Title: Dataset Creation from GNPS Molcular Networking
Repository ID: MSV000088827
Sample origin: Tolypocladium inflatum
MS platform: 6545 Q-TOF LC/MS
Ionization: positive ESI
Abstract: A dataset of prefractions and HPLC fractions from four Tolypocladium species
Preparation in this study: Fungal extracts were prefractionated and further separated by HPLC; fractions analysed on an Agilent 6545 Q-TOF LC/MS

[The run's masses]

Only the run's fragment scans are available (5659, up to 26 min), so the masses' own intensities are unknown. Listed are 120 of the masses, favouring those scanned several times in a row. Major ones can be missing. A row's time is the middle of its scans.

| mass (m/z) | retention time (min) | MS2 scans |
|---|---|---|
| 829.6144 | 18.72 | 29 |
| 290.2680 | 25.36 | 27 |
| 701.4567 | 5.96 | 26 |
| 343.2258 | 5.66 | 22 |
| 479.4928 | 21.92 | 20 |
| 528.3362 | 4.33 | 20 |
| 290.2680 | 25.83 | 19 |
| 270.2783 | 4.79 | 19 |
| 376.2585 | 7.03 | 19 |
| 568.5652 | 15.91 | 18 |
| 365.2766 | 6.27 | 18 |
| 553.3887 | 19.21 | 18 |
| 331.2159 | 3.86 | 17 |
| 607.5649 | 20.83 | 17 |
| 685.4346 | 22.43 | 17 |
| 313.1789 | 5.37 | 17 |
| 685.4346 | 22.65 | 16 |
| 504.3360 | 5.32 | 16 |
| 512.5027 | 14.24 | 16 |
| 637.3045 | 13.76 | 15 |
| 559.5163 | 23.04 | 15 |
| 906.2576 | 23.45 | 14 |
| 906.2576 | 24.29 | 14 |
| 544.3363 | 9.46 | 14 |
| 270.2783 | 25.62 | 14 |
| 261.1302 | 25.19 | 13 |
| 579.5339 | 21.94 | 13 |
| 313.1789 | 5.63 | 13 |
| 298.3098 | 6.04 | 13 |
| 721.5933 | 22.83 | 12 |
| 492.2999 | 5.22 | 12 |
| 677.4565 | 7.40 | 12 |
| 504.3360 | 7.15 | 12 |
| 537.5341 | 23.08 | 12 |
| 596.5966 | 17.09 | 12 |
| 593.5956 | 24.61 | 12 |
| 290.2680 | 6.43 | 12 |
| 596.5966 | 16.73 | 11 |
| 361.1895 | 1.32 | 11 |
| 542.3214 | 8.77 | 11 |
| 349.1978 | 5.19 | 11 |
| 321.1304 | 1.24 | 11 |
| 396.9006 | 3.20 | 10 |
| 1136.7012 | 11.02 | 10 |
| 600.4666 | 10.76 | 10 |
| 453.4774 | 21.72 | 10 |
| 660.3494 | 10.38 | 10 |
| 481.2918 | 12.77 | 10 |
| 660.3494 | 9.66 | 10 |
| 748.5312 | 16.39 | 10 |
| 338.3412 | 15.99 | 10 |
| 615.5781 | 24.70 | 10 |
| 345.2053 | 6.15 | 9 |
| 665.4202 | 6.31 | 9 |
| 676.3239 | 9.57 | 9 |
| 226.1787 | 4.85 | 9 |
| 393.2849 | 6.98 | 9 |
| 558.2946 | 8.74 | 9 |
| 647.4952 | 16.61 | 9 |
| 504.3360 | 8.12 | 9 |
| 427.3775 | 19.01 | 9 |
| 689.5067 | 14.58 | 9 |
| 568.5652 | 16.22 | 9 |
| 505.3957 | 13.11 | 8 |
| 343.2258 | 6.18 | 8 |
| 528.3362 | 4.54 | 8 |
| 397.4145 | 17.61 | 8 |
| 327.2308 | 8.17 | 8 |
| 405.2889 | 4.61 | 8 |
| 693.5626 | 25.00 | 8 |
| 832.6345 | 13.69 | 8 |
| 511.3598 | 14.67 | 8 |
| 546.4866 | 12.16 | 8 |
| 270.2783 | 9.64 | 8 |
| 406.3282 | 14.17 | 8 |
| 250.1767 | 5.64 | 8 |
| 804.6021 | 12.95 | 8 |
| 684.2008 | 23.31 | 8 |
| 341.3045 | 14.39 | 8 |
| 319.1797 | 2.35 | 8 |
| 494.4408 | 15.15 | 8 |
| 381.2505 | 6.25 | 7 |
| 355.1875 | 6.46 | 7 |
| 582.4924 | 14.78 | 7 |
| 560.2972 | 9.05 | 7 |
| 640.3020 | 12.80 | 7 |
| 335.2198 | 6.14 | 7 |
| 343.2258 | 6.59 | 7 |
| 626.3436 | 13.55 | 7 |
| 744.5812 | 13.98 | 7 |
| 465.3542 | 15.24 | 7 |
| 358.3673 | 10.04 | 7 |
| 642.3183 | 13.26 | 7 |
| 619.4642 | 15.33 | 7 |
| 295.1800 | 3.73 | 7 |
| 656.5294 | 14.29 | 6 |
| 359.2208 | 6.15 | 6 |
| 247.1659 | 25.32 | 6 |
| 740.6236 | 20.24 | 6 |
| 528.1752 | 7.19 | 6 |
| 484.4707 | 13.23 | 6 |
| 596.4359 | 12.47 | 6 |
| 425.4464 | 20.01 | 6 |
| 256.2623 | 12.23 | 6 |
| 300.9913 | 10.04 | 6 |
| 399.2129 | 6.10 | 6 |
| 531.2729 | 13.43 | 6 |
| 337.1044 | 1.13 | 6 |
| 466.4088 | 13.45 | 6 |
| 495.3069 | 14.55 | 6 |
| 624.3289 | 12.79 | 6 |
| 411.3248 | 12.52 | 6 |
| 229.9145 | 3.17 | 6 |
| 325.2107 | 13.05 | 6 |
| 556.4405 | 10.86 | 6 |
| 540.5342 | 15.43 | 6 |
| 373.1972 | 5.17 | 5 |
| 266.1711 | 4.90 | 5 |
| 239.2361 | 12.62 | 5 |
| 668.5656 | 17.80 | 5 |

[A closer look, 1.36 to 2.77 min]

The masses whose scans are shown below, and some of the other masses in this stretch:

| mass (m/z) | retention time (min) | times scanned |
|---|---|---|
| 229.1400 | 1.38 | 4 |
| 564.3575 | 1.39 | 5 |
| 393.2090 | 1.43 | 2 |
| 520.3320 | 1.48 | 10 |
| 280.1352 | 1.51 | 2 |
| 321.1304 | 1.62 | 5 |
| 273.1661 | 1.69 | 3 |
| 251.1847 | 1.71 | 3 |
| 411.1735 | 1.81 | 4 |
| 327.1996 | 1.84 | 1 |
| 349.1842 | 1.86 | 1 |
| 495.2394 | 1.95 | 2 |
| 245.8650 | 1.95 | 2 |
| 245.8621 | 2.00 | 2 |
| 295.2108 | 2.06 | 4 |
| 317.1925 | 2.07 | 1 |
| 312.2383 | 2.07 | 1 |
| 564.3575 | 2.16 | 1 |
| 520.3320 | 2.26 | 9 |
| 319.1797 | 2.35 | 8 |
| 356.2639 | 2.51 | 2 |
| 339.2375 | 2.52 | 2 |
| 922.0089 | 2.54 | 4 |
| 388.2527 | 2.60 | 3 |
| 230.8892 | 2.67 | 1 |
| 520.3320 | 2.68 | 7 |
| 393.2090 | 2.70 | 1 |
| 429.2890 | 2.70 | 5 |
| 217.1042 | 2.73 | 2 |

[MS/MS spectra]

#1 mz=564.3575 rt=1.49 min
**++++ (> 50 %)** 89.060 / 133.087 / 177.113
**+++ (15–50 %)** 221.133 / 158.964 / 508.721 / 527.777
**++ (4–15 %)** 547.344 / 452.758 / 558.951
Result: dodecaethylene glycol, OCCOCCOCCOCCOCCOCCOCCOCCOCCOCCOCCOCCO or a close isomer (C24H50O13, [M+NH4]+). Class: Organooxygen compounds.
Peak formulas, by exact mass:
- 221.133 C17H17+
- 177.113 C8H17O4+
- 133.087 C6H13O3+
- 89.060 C4H9O2+
Ranked candidates for C24H50O13 [M+NH4]+:
- dodecaethylene glycol, OCCOCCOCCOCCOCCOCCOCCOCCOCCOCCOCCOCCO (46%)
- something else (54%)

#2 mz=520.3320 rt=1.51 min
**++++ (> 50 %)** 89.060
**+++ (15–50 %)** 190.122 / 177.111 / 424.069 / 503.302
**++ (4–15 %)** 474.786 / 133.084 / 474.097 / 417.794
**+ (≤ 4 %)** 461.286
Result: Composition C22H50NO12+; not identified further.
Peak formulas, by exact mass:
- 190.122 C12H16NO+
- 89.060 C4H9O2+

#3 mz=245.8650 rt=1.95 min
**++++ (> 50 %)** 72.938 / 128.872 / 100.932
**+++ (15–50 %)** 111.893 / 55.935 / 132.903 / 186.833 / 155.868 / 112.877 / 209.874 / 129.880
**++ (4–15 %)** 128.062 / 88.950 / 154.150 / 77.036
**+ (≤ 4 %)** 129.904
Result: Reads as inorganic or metal-containing ion.

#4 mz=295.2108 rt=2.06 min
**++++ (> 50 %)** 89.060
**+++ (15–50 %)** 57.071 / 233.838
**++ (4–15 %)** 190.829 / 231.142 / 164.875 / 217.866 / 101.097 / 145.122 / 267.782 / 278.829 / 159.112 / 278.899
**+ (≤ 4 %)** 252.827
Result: Ion C14H31O6+, likely [M+H]+ of C14H30O6; structure open.
Peak formulas, by exact mass:
- 145.122 C8H17O2+
- 101.097 C6H13O+
- 89.060 C4H9O2+
Ranked candidates for C14H30O6 [M+H]+:
- 2-[2-[2-[2-(2-butoxyethoxy)ethoxy]ethoxy]ethoxy]ethanol, CCCCOCCOCCOCCOCCOCCO (38%)
- something else (62%)

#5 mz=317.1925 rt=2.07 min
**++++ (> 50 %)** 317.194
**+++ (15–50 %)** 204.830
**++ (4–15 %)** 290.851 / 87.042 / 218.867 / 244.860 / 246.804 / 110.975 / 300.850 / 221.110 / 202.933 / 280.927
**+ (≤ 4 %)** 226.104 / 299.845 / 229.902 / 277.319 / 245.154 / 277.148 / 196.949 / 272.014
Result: Elutes with scan 4, and the two masses fit one molecule, C14H30O6, as [M+H]+ there and [M+Na]+ here. That would make the ion C14H30NaO6+.

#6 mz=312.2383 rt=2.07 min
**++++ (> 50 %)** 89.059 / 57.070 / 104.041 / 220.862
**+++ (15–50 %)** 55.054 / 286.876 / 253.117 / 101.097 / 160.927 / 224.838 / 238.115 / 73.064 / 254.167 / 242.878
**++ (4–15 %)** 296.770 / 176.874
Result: Appears at about the same time as scan 4, and together they fit one molecule, C14H30O6, as [M+H]+ there and [M+NH4]+ here. From this scan alone: Low-mass fragments fit 101.097 C6H13O+, 89.059 C4H9O2+, 57.070 C4H9+, 55.054 C4H7+. Often a marker: 89.059 (polyethylene glycol unit); isomers are possible.

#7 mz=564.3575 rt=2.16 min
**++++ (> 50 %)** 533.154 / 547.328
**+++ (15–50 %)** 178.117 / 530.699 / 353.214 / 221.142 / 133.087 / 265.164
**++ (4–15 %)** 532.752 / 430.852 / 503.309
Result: Tentative composition C24H54NO13+. Some main peaks are unassigned, so the spectrum may be mixed.

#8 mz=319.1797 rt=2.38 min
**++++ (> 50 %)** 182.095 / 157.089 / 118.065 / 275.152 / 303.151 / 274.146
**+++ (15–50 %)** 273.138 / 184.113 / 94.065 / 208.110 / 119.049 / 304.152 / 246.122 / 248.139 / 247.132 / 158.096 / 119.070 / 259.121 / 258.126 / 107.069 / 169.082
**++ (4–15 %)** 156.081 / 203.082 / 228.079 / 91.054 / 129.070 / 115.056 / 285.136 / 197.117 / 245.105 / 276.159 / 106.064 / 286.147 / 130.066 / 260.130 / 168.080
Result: Tentative composition C21H23N2O+. This scan alone may not settle the call.

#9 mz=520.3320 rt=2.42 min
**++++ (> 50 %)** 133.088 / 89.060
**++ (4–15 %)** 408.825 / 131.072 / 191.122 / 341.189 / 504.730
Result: Composition C22H50NO12+; not identified further. Class: Organooxygen compounds.
Peak formulas, by exact mass:
- 89.060 C4H9O2+

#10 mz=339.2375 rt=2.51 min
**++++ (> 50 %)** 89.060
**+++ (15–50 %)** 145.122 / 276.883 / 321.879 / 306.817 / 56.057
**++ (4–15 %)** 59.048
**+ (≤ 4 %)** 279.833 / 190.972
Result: Low-mass fragments fit 145.122 C8H17O2+, 89.060 C4H9O2+. Often a marker: 89.060 (polyethylene glycol unit); isomers are possible. Ranked ion formulas (unconfirmed): C16H35O7+ 0.14.

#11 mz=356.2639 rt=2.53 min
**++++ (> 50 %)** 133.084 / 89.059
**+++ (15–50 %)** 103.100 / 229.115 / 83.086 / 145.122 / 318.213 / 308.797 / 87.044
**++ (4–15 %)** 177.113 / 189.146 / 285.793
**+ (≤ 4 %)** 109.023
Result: Low-mass fragments fit 87.044 C4H7O2+, 83.086 C6H11+.

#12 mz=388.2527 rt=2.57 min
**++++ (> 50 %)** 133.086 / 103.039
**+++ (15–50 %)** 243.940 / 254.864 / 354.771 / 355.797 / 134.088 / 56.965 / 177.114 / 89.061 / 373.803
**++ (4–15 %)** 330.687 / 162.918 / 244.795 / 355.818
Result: Likely Octaethylene glycol, OCCOCCOCCOCCOCCOCCOCCOCCO (C16H34O9, [M+NH4]+). Some main peaks are unassigned, so the spectrum may be mixed.

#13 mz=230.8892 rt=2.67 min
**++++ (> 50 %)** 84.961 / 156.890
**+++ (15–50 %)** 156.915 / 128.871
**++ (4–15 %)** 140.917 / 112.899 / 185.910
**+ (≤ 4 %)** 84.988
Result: Reads as inorganic or metal-containing ion.

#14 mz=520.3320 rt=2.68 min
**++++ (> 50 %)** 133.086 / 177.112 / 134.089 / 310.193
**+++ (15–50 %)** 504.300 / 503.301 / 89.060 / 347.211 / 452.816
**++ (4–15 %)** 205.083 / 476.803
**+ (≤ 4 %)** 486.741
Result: Tentative composition C22H50NO12+.

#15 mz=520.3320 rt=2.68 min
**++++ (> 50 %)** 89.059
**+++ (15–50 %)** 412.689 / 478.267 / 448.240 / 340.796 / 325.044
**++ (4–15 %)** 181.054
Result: Likely undecaethylene glycol, OCCOCCOCCOCCOCCOCCOCCOCCOCCOCCOCCO (C22H46O12, [M+NH4]+).
Peak formulas, by exact mass:
- 448.240 C17H38NO12+ (C5H12 lost)
- 89.059 C4H9O2+
Ranked candidates for C22H46O12 [M+NH4]+:
- undecaethylene glycol, OCCOCCOCCOCCOCCOCCOCCOCCOCCOCCOCCO (83%)
- something else (17%)

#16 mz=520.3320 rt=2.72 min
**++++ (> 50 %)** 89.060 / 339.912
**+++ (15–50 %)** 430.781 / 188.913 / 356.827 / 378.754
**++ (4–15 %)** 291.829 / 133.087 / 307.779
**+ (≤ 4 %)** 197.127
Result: Likely undecaethylene glycol, OCCOCCOCCOCCOCCOCCOCCOCCOCCOCCOCCO (C22H46O12, [M+NH4]+). Some main peaks are unassigned, so the spectrum may be mixed.

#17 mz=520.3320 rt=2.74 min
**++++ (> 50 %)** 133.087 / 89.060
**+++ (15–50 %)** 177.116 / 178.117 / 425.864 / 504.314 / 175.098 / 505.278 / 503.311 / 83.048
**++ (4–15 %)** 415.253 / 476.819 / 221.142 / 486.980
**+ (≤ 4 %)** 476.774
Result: Tentative composition C22H50NO12+. This scan alone may not settle the call.
Peak formulas, by exact mass:
- 177.116 C11H15NO+•
- 133.087 C6H13O3+
- 89.060 C4H9O2+

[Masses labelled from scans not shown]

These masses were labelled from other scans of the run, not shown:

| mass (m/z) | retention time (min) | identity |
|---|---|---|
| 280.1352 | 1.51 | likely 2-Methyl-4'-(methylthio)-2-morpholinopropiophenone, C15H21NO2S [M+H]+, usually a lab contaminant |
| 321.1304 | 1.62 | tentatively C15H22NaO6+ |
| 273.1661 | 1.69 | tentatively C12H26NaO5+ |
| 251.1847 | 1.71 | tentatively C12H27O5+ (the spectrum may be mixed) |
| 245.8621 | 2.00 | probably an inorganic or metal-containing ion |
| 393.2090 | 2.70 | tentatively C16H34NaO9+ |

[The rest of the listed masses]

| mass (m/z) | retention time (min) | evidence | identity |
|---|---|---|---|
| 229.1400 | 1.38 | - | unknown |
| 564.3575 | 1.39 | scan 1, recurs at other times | dodecaethylene glycol or an isomer, C24H50O13 [M+NH4]+, usually a lab contaminant (perhaps background, or a peak's tail) |
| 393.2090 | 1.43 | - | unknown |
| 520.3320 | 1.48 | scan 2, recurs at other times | C22H50NO12+ (perhaps background, or a peak's tail) |
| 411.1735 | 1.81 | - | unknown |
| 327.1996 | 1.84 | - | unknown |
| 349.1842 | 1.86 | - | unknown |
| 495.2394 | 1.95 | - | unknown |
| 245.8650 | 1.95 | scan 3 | probably an inorganic or metal-containing ion |
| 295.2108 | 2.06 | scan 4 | probably C14H30O6 [M+H]+ |
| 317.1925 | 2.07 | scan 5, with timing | probably [M+Na]+ of the molecule that gives 295.2108 (C14H30O6) |
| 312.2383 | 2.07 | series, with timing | probably [M+NH4]+ of the molecule that gives 295.2108 (C14H30O6) |
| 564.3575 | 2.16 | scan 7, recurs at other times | tentatively C24H54NO13+ (the spectrum may be mixed) (perhaps background, or a peak's tail) |
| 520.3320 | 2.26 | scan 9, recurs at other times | C22H50NO12+ (perhaps background, or a peak's tail) |
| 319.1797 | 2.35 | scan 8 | tentatively C21H23N2O+ |
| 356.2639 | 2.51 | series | probably a PEG-type polymer or detergent, in a series with steps of C2H4O |
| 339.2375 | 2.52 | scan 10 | unknown |
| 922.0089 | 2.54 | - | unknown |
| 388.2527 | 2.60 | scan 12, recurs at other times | likely Octaethylene glycol, C16H34O9 [M+NH4]+ (the spectrum may be mixed), usually a lab contaminant (perhaps background, or a peak's tail) |
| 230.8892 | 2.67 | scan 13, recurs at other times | probably an inorganic or metal-containing ion (perhaps background, or a peak's tail) |
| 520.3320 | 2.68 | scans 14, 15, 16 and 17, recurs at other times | likely undecaethylene glycol, C22H46O12 [M+NH4]+, usually a lab contaminant (perhaps background, or a peak's tail) |
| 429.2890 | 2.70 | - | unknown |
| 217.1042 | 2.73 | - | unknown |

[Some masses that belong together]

- At 2.06 min, 3 masses probably come from one molecule, C14H30O6: 295.2108 [M+H]+, 317.1925 [M+Na]+ and 312.2383 [M+NH4]+.